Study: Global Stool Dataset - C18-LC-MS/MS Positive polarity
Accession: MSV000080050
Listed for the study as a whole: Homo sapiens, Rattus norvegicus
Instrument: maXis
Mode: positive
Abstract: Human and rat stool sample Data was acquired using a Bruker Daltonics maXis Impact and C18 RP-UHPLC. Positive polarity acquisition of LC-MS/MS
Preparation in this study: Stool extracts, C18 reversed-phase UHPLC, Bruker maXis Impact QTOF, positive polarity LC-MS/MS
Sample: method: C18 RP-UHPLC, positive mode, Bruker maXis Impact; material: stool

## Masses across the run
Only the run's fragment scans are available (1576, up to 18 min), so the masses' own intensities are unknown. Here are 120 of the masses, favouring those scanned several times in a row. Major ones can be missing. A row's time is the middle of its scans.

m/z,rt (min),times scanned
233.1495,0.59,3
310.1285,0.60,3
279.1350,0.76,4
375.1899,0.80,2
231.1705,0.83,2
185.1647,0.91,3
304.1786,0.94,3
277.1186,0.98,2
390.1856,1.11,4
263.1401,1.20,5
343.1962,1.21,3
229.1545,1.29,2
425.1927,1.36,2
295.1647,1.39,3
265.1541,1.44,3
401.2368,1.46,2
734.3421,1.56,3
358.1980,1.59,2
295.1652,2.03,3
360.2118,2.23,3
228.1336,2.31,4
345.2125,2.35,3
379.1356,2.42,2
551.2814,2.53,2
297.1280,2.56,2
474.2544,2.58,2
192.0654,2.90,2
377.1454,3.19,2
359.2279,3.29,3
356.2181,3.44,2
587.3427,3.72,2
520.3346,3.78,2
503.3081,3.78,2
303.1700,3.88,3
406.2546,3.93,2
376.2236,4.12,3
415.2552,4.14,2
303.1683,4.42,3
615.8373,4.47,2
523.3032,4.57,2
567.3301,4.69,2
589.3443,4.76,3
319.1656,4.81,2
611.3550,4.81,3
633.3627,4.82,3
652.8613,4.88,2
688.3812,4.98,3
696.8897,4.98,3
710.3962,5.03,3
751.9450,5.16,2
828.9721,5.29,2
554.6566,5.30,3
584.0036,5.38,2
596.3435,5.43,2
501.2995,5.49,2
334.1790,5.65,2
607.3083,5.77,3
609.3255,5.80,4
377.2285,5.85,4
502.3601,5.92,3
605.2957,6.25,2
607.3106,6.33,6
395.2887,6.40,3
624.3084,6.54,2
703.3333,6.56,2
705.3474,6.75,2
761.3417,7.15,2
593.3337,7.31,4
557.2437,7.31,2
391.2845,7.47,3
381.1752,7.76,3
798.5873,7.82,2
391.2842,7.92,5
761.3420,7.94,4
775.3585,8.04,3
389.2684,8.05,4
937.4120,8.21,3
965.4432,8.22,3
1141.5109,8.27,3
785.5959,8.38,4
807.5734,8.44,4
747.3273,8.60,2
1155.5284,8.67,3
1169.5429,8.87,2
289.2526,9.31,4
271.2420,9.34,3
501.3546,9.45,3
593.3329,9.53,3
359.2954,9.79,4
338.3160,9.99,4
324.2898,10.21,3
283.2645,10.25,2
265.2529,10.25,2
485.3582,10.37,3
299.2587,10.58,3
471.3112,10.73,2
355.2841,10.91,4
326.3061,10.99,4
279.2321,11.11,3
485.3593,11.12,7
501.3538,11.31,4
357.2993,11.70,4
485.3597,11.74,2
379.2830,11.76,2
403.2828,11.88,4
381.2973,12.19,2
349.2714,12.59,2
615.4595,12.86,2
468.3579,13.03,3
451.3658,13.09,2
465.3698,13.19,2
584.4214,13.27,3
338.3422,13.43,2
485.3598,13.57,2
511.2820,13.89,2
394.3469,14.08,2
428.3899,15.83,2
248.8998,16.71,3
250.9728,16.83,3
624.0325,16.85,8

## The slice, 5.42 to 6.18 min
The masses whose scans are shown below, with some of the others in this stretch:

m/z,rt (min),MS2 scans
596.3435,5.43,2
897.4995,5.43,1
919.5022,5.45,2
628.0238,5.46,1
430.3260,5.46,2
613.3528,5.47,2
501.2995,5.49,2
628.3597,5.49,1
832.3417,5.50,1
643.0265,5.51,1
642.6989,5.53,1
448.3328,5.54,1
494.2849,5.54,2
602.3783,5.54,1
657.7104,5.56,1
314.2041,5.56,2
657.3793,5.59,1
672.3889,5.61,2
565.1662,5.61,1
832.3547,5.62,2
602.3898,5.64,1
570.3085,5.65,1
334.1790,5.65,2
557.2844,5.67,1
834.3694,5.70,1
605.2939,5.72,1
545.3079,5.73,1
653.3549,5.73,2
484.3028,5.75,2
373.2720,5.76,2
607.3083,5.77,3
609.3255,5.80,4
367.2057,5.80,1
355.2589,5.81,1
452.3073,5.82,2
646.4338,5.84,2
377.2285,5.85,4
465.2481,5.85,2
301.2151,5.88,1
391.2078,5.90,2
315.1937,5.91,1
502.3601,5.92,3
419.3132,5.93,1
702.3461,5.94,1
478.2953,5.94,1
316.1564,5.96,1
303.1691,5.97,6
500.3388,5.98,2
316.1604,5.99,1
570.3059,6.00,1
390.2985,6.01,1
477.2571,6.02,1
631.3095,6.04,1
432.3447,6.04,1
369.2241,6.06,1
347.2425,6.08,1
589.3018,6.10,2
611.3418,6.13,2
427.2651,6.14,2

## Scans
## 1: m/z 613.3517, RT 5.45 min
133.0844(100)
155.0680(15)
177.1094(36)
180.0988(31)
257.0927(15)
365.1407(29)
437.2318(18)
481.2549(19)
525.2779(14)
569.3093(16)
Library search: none. No confident formula.

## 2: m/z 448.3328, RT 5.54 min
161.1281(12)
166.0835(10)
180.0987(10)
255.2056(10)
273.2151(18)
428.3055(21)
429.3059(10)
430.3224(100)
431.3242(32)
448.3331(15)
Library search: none. No confident formula. Neutral losses: H2O to 430.3224.

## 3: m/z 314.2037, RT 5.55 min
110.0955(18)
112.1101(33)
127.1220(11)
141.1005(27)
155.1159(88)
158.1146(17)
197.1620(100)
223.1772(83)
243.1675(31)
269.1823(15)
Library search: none. No confident formula. Neutral losses: CH3NO to 269.1823. By mass alone: 127.1220 C7H15N2+, 110.0955 C7H12N+.

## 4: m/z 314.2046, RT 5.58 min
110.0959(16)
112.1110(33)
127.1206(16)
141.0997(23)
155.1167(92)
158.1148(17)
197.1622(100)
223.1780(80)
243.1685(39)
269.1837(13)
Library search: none. No confident formula. Neutral losses: CH3NO to 269.1837. By mass alone: 112.1110 C7H14N+, 110.0959 C7H12N+.

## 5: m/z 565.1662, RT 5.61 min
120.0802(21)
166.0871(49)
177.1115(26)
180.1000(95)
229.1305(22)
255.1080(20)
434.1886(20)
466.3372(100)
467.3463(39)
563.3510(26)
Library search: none. No confident formula. By mass alone: 120.0802 C8H10N+.

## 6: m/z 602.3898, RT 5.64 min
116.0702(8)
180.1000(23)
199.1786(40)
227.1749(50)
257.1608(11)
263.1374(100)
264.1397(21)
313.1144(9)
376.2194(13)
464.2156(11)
Best ion formula, uncertain: C32H52N5O6+. Estimated probability 0.80.
Fragment ions: 376.2194 = C15H30N5O6+; 313.1144 = C12H17N4O6+; 263.1374 = C14H19N2O3+; 257.1608 = C11H21N4O3+; 227.1749 = C12H23N2O2+; 116.0702 = C5H10NO2+

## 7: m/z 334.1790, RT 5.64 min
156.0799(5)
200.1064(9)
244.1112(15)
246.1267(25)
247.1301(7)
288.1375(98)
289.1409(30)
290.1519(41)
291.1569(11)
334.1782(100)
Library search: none. No confident formula. Neutral losses: C2H6O to 288.1375. By mass alone: 156.0799 C11H10N+.

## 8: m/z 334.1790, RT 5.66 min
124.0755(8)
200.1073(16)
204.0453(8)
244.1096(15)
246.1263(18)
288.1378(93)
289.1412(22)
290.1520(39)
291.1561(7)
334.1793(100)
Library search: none. Tentative formulas, best first: C14H28N3O4S+ 0.11. Neutral losses: C2H6O to 288.1378.

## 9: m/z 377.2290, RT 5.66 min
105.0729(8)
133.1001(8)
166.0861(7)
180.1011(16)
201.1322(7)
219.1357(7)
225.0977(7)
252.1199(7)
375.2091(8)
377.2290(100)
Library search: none. No confident formula. By mass alone: 133.1001 C10H13+.

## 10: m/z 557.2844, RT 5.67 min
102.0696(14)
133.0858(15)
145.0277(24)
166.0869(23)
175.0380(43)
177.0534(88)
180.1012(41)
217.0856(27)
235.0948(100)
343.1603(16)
Ion C30H41N2O8+, likely [M+H]+ of C30H40N2O8; structure open. Estimated probability 0.83. Likely class: Cinnamic acids and derivatives. A better scan would help confirm this.
Candidates for C30H40N2O8 [M+H]+, with the chance of each: COc1cc(C=CC(=O)NCCCCNC(=O)C=Cc2ccc(OCCCO)c(OC)c2)ccc1OCCCO (in silico) 0.14; not listed 0.86
Fragment ions: 343.1603 = C16H25NO7+•; 235.0948 = C13H15O4+; 217.0856 = C13H13O3+; 180.1012 = C10H14NO2+; 177.0534 = C10H9O3+; 175.0380 = C10H7O3+; 166.0869 = C9H12NO2+; 145.0277 = C9H5O2+

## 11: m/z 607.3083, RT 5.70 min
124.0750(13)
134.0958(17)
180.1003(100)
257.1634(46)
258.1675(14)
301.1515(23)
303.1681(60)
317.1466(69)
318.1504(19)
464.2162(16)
Ion C33H43N4O7+, likely [M+H]+ of C33H42N4O7; structure open. Estimated probability 0.86.
Fragment ions: 464.2162 = C26H30N3O5+; 303.1681 = C17H23N2O3+; 257.1634 = C16H21N2O+; 180.1003 = C8H12N4O+•; 134.0958 = C9H12N+; 124.0750 = C7H10NO+

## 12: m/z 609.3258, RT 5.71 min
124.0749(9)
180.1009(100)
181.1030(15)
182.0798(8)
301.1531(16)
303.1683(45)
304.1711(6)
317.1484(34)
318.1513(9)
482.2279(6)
Ion C33H45N4O7+, likely [M+H]+ of C33H44N4O7; structure open. Estimated probability 0.82. Likely class: Tetrapyrroles and derivatives.
Fragment ions: 482.2279 = C26H32N3O6+; 317.1484 = C17H21N2O4+; 303.1683 = C17H23N2O3+; 301.1531 = C17H21N2O3+; 180.1009 = C10H14NO2+; 124.0749 = C7H10NO+

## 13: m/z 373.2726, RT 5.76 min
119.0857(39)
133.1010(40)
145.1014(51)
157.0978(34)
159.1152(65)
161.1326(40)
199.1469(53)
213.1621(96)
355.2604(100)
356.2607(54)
Composition C24H37O3+; not identified further. Estimated probability 0.99. Likely class: Steroids and steroid derivatives.
Fragment ions: 355.2604 = C24H35O2+ (H2O lost); 213.1621 = C16H21+; 199.1469 = C15H19+; 161.1326 = C12H17+; 145.1014 = C11H13+; 133.1010 = C10H13+; 119.0857 = C9H11+

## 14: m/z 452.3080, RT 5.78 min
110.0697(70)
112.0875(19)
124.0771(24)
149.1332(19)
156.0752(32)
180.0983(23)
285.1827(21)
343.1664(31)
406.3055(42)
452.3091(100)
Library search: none. No confident formula.

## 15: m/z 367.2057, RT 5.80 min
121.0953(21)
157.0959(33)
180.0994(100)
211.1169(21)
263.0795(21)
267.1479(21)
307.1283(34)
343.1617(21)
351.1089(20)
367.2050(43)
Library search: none. No confident formula.

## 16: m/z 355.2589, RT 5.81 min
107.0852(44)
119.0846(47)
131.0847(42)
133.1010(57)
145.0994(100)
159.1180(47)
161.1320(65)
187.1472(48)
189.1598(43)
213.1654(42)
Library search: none. No confident formula. By mass alone: 161.1320 C12H17+, 133.1010 C10H13+, 131.0847 C10H11+, 119.0846 C9H11+, 107.0852 C8H11+.

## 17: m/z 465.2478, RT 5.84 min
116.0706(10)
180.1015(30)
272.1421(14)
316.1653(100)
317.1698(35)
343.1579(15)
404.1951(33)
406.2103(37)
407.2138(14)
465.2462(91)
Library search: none. No confident formula. By mass alone: 116.0706 C5H10NO2+.

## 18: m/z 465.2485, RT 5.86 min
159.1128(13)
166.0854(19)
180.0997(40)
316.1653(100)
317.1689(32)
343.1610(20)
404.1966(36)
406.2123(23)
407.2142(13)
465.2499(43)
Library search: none. No confident formula.

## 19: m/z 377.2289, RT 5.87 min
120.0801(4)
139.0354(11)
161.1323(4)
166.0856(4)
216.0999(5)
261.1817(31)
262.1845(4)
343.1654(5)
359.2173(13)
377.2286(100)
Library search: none. No confident formula. Neutral losses: H2O to 359.2173. By mass alone: 161.1323 C12H17+, 120.0801 C8H10N+.

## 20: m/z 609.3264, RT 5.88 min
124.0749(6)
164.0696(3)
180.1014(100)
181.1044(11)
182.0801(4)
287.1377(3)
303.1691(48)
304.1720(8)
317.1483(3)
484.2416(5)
Ion C33H45N4O7+, likely [M+H]+ of C33H44N4O7; structure open. Estimated probability 0.87.
Fragment ions: 484.2416 = C26H34N3O6+; 303.1691 = C17H23N2O3+; 180.1014 = C10H14NO2+; 124.0749 = C7H10NO+

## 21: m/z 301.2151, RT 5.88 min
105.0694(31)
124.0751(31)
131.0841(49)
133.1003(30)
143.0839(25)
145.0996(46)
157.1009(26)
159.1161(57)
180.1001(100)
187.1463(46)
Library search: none. No confident formula. By mass alone: 159.1161 C12H15+, 157.1009 C12H13+, 133.1003 C10H13+, 105.0694 C8H9+.

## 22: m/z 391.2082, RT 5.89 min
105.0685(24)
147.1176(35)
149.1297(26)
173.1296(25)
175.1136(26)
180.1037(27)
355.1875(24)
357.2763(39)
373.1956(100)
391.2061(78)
Best ion formula, uncertain: C20H32NaO6+.

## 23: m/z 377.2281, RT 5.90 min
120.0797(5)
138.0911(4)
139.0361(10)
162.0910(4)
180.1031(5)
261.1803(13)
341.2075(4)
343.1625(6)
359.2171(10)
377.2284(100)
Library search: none. No confident formula. Neutral losses: H2O to 359.2171, 2 H2O to 341.2075.

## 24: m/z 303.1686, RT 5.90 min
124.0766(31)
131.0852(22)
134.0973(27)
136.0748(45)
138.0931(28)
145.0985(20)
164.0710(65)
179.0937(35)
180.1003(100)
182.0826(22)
Best ion formula, uncertain: C17H23N2O3+. A better scan would help confirm this. Estimated probability 0.63.
Fragment ions: 182.0826 = C12H10N2+•; 179.0937 = C10H13NO2+•; 164.0710 = C9H10NO2+; 136.0748 = C8H10NO+; 131.0852 = C10H11+

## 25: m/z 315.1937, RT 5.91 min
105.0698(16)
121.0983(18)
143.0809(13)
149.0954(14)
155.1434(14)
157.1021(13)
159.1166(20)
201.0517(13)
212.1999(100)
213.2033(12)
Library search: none. No confident formula. By mass alone: 159.1166 C12H15+, 155.1434 C10H19O+, 105.0698 C8H9+.

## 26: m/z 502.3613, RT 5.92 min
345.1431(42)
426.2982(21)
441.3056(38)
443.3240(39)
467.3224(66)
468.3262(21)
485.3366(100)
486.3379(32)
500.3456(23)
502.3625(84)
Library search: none. No confident formula. Neutral losses: H2O + NH3 to 467.3224.

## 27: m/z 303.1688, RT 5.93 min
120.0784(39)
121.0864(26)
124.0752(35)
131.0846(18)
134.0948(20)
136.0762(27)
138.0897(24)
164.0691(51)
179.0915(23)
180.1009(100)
Best ion formula, uncertain: C17H23N2O3+. A better scan would help confirm this. Estimated probability 0.67.
Fragment ions: 180.1009 = C10H14NO2+; 136.0762 = C8H10NO+; 131.0846 = C10H11+; 124.0752 = C7H10NO+; 121.0864 = C5H13O3+

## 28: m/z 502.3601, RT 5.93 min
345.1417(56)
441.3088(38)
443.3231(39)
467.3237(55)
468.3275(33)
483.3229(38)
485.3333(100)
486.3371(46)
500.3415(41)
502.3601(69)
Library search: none. No confident formula. Neutral losses: NH3 to 485.3333, H2O + NH3 to 467.3237.

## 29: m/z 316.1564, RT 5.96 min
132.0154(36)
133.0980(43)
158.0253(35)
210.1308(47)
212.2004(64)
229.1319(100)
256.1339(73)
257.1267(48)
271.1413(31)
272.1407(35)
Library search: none. No confident formula. Neutral losses: C2H4O2 to 256.1339.

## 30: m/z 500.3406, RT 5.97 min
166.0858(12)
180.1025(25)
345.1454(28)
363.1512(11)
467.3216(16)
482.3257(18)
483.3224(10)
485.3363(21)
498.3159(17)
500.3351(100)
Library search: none. No confident formula.

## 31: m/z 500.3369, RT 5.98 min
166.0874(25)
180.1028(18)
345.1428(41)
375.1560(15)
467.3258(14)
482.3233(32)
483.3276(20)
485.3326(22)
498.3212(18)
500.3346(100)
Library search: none. No confident formula.

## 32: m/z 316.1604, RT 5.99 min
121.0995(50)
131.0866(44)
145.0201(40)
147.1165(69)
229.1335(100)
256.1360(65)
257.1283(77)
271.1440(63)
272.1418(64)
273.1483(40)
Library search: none. No confident formula.

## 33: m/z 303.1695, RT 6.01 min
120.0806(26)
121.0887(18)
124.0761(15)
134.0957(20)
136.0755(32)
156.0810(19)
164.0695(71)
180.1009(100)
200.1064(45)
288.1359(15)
Best ion formula, uncertain: C17H23N2O3+. A better scan would help confirm this. Estimated probability 0.75.
Fragment ions: 200.1064 = C13H14NO+; 180.1009 = C10H14NO2+; 164.0695 = C9H10NO2+; 156.0810 = C11H10N+; 136.0755 = C8H10NO+; 134.0957 = C9H12N+; 124.0761 = C7H10NO+; 121.0887 = C8H11N+•; 120.0806 = C8H10N+

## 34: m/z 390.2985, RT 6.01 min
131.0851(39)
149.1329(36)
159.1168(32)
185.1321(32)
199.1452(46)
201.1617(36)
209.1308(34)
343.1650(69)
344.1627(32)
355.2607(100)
Composition C24H40NO3+; not identified further. A better scan would help confirm this. Much of the strong signal is not assigned to this ion.

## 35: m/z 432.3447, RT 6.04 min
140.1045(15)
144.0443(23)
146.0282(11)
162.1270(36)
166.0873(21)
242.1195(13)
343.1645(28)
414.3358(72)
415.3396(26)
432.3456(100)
Composition C27H46NO3+; not identified further. A better scan would help confirm this.

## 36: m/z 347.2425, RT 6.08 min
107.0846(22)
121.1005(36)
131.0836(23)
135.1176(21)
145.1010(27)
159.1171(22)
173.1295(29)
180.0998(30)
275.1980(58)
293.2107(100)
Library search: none. No confident formula. Neutral losses: 3 H2O to 293.2107. By mass alone: 159.1171 C12H15+, 145.1010 C11H13+, 135.1176 C10H15+, 121.1005 C9H13+, 107.0846 C8H11+.

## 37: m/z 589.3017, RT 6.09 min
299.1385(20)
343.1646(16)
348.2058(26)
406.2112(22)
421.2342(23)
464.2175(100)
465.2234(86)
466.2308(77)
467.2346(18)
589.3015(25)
Ion C33H41N4O6+, likely [M+H]+ of C33H40N4O6; structure open. Estimated probability 0.87. Likely class: Tetrapyrroles and derivatives.
Candidates for C33H40N4O6 [M+H]+, with the chance of each: CC=C1C(=CC2=NC(=Cc3[nH]c(CC4NC(=O)C(CC)=C4C)c(C)c3CCC(=O)O)C(CCC(=O)O)=C2C)NC(=O)C1C (in silico) 0.13; not listed 0.87
Fragment ions: 589.3015 = C33H41N4O6+ precursor; 466.2308 = C26H32N3O5+; 465.2234 = C28H33O6+; 464.2175 = C26H30N3O5+; 406.2112 = C24H28N3O3+; 348.2058 = C22H26N3O+; 343.1646 = C19H23N2O4+; 299.1385 = C17H19N2O3+

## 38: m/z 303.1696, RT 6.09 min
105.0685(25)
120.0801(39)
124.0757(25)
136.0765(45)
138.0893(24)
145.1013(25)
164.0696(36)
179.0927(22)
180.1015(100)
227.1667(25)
Best ion formula, uncertain: C17H23N2O3+.

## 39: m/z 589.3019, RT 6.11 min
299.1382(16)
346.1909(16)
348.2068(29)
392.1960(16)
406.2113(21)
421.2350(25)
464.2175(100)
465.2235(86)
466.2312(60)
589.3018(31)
Ion C33H41N4O6+, likely [M+H]+ of C33H40N4O6; structure open. Estimated probability 0.87. Likely class: Tetrapyrroles and derivatives.
Candidates for C33H40N4O6 [M+H]+, with the chance of each: CC=C1C(=CC2=NC(=Cc3[nH]c(CC4NC(=O)C(CC)=C4C)c(C)c3CCC(=O)O)C(CCC(=O)O)=C2C)NC(=O)C1C (in silico) 0.13; not listed 0.87
Fragment ions: 589.3018 = C33H41N4O6+ precursor; 466.2312 = C26H32N3O5+; 465.2235 = C28H33O6+; 464.2175 = C26H30N3O5+; 406.2113 = C24H28N3O3+; 392.1960 = C23H26N3O3+; 348.2068 = C22H26N3O+; 346.1909 = C22H24N3O+; 299.1382 = C17H19N2O3+

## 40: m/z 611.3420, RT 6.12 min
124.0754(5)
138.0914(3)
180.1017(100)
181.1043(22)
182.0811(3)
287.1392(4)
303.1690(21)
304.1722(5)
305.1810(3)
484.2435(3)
Ion C33H47N4O7+, likely [M+H]+ of C33H46N4O7; structure open. Estimated probability 0.84. Likely class: Tetrapyrroles and derivatives.
Fragment ions: 303.1690 = C17H23N2O3+; 180.1017 = C10H14NO2+; 124.0754 = C7H10NO+

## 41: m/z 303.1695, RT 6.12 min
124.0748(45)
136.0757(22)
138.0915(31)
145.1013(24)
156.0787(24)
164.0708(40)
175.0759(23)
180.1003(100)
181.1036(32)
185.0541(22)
Best ion formula, uncertain: C17H23N2O3+. A better scan would help confirm this.

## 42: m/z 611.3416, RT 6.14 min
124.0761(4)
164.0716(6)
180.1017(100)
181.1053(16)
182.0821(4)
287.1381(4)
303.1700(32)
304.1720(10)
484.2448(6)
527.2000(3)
Ion C33H47N4O7+, likely [M+H]+ of C33H46N4O7; structure open. Estimated probability 0.82. Likely class: Tetrapyrroles and derivatives.
Fragment ions: 303.1700 = C17H23N2O3+; 180.1017 = C10H14NO2+

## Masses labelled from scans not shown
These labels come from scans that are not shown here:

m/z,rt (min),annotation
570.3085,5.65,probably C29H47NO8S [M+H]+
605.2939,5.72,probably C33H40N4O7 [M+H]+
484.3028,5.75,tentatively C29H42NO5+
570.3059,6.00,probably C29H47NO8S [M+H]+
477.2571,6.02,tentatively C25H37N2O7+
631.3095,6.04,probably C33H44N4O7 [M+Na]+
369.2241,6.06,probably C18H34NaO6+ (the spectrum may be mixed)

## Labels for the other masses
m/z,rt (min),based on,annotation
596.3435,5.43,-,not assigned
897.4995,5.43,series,"probably a PEG-type polymer or detergent, one of a series with steps of C2H4O"
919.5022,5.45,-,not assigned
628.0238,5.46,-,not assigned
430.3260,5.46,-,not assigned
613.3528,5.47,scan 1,not assigned
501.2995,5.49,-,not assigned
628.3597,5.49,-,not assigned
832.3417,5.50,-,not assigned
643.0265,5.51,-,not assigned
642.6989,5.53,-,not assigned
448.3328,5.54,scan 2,not assigned
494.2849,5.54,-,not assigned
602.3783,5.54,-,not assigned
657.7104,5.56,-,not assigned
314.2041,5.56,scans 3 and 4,not assigned
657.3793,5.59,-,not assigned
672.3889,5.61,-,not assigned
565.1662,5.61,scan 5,not assigned
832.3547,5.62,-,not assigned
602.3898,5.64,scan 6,tentatively C32H52N5O6+
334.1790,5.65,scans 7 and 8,not assigned
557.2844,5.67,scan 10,probably C30H40N2O8 [M+H]+
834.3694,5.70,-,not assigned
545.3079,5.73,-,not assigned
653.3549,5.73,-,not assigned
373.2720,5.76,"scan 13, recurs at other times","C24H37O3+ (perhaps background, or a peak's tail)"
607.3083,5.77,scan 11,probably C33H42N4O7 [M+H]+
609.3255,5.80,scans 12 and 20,probably C33H44N4O7 [M+H]+
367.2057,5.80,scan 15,not assigned
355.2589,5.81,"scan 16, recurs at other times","not assigned (perhaps background, or a peak's tail)"
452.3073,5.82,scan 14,not assigned
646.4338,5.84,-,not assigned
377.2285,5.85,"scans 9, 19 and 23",not assigned
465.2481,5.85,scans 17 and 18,not assigned
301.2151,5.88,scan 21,not assigned
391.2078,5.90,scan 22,tentatively C20H32NaO6+
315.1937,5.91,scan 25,not assigned
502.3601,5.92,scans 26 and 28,not assigned
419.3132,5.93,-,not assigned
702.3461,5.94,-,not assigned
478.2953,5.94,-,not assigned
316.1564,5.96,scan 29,not assigned
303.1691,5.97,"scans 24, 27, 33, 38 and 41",tentatively C17H23N2O3+
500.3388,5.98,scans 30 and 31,not assigned
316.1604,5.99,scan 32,not assigned
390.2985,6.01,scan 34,probably C24H40NO3+ (the spectrum may be mixed)
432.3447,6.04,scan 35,probably C27H46NO3+
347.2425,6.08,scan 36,not assigned
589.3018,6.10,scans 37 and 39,probably C33H40N4O6 [M+H]+
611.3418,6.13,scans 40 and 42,probably C33H46N4O7 [M+H]+
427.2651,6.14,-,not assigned